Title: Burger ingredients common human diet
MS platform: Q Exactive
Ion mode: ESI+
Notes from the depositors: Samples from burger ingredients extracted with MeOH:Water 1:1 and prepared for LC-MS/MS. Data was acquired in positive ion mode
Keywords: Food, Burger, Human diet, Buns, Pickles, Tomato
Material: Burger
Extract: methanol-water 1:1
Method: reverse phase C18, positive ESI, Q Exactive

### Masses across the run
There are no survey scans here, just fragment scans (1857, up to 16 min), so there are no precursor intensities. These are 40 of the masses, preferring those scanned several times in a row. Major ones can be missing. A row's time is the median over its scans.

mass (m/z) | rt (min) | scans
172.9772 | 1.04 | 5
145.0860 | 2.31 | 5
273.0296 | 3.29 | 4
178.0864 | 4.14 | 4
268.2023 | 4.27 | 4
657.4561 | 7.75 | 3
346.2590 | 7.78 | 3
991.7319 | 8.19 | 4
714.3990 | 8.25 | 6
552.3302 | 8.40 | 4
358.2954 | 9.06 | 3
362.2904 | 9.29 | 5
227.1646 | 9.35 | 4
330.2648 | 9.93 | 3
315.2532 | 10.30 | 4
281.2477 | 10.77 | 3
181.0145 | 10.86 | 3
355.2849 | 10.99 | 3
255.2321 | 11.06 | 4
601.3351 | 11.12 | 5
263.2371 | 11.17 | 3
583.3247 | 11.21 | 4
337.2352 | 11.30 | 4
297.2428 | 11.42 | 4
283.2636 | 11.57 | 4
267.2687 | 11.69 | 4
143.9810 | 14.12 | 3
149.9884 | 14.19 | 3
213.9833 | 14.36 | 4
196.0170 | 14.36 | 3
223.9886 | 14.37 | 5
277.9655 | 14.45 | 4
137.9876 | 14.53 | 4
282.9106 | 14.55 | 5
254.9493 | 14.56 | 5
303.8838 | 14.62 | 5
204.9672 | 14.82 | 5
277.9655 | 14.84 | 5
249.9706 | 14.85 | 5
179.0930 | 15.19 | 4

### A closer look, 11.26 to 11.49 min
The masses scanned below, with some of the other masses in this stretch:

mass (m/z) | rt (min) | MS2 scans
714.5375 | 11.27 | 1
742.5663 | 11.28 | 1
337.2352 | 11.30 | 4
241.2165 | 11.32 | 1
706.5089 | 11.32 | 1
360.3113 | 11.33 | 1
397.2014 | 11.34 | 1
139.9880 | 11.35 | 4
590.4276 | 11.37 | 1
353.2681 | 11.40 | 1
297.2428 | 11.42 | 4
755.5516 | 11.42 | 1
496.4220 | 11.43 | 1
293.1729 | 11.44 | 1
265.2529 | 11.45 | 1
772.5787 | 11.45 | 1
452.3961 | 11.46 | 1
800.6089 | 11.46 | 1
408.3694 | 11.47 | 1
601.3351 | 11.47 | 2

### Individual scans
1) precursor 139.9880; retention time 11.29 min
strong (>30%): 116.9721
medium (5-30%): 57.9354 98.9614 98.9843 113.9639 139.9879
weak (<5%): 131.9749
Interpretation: Likely inorganic or metal-containing ion. A better scan would help confirm this. Confidence 0.78.

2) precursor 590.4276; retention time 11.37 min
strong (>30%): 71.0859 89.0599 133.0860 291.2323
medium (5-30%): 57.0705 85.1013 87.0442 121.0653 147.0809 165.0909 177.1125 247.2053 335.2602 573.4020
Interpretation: [M+NH4]+ of C31H56O9; a weak lead is CCCCCCCCCc1ccc(OCCOCCOCCOCCOCCOCCOCCOCCO)cc1 or something close to it. Confidence 0.53. Likely class: Phenol ethers.
Fragment ions: 573.4020 = C31H57O9+ (loss of NH3); 291.2323 = C19H31O2+; 247.2053 = C17H27O+; 165.0909 = C10H13O2+; 147.0809 = C10H11O+; 121.0653 = C8H9O+; 87.0442 = C4H7O2+; 85.1013 = C6H13+; 71.0859 = C5H11+; 57.0705 = C4H9+
Possible structures for C31H56O9 [M+NH4]+ (probability): CCCCCCCCCc1ccc(OCCOCCOCCOCCOCCOCCOCCOCCO)cc1: 0.42; CCCCCCC(C)(C)c1ccc(OCCOCCOCCOCCOCCOCCOCCOCCO)cc1: 0.07; CCC(C)CCC(CC)c1ccc(OCCOCCOCCOCCOCCOCCOCCOCCO)cc1: 0.03; something else: 0.48

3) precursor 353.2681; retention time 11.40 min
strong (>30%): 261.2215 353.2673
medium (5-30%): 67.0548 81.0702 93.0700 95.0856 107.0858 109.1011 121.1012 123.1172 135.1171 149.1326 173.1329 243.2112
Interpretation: A weak lead: MG 18:3, C21H36O4, [M+H]+. Confidence 0.56.
Fragment ions: 353.2673 = precursor; 261.2215 = C18H29O+ (loss of C3H8O3); 243.2112 = C18H27+; 173.1329 = C13H17+; 149.1326 = C11H17+; 135.1171 = C10H15+; 123.1172 = C9H15+; 121.1012 = C9H13+; 109.1011 = C8H13+; 107.0858 = C8H11+; 95.0856 = C7H11+; 93.0700 = C7H9+; 81.0702 = C6H9+; 67.0548 = C5H7+

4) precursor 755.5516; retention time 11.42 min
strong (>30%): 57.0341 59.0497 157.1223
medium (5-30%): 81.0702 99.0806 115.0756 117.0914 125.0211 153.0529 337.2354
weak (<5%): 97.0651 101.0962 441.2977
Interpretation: Tentative composition C39H79O13+. Another ion of the same compound would help confirm this. Confidence 0.81.
Fragment ions: 157.1223 = C9H17O2+; 117.0914 = C6H13O2+; 115.0756 = C6H11O2+; 99.0806 = C6H11O+; 81.0702 = C6H9+; 59.0497 = C3H7O+; 57.0341 = C3H5O+

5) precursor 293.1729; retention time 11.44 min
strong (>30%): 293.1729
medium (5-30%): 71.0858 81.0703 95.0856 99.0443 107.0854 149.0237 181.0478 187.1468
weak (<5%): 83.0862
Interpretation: Tentative composition C15H26NaO4+. Confidence 0.66.
Fragment ions: 293.1729 = precursor; 181.0478 = C7H10NaO4+; 107.0854 = C8H11+; 99.0443 = C5H7O2+; 95.0856 = C7H11+; 83.0862 = C6H11+; 81.0703 = C6H9+; 71.0858 = C5H11+

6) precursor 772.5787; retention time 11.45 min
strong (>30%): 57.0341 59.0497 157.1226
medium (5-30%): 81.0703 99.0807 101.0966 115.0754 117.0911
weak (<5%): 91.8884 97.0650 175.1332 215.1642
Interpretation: C39H82NO13+; most likely C39H78O13 as [M+NH4]+. No structure assigned. Confidence 0.82.
Fragment ions: 215.1642 = C12H23O3+; 175.1332 = C9H19O3+; 157.1226 = C9H17O2+; 117.0911 = C6H13O2+; 115.0754 = C6H11O2+; 101.0966 = C6H13O+; 99.0807 = C6H11O+; 81.0703 = C6H9+; 59.0497 = C3H7O+; 57.0341 = C3H5O+
Possible structures for C39H78O13 [M+NH4]+ (probability): C=CCOCC(C)OCC(C)OCC(C)OCC(C)OCC(C)OCC(C)OCC(C)OCC(C)OCC(C)OCC(C)OCC(C)OCC(C)O (in silico): 0.13; C=CCOC(C)COC(C)COC(C)COC(C)COC(C)COC(C)COC(C)COC(C)COC(C)COC(C)COC(C)COC(C)CO (in silico): 0.06; something else: 0.81

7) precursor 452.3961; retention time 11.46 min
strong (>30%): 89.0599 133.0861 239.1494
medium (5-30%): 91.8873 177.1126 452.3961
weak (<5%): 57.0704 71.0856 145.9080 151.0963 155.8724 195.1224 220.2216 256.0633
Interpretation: Likely CCCCCCCCCCCCCCOCCOCCOCCOCCOCCO or a close isomer (C24H50O6, [M+NH4]+). Confidence 0.74.
Fragment ions: 452.3961 = precursor; 239.1494 = C10H23O6+; 71.0856 = C5H11+

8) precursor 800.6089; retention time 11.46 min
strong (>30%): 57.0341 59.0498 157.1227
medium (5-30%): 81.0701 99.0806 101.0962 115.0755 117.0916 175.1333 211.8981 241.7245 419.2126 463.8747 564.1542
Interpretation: Tentative composition C41H86NO13+. Confidence 0.72.
Fragment ions: 419.2126 = C16H35O12+; 175.1333 = C9H19O3+; 157.1227 = C9H17O2+; 117.0916 = C6H13O2+; 115.0755 = C6H11O2+; 101.0962 = C6H13O+; 99.0806 = C6H11O+; 81.0701 = C6H9+; 59.0498 = C3H7O+; 57.0341 = C3H5O+

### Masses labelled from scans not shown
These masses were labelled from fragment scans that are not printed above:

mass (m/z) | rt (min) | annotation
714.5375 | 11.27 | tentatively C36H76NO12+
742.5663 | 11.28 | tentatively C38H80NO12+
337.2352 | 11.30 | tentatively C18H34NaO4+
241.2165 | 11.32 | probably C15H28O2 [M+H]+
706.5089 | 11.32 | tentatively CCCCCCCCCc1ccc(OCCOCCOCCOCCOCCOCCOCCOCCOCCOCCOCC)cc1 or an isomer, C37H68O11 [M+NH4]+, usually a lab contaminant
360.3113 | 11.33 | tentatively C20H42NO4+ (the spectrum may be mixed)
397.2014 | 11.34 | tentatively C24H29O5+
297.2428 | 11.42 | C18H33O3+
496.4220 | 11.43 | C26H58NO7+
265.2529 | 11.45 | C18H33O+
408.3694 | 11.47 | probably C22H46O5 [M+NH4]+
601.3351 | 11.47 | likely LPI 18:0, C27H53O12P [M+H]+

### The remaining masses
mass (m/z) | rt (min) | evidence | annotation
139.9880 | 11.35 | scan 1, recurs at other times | probably an inorganic or metal-containing ion (perhaps background, or a peak's tail)
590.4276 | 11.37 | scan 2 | tentatively CCCCCCCCCc1ccc(OCCOCCOCCOCCOCCOCCOCCOCCO)cc1 or an isomer, C31H56O9 [M+NH4]+, usually a lab contaminant
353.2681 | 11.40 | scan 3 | tentatively MG 18:3, C21H36O4 [M+H]+
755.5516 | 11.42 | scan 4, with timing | probably [M+H]+ of the molecule that gives 772.5787 (C39H78O13)
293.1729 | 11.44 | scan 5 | tentatively C15H26NaO4+
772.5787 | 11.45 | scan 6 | probably C39H78O13 [M+NH4]+
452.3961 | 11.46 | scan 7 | likely CCCCCCCCCCCCCCOCCOCCOCCOCCOCCO or an isomer, C24H50O6 [M+NH4]+, usually a lab contaminant
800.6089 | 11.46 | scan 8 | tentatively C41H86NO13+

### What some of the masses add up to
- At 11.45 min, 2 masses probably come from one molecule, C39H78O13: 772.5787 [M+NH4]+ and 755.5516 [M+H]+.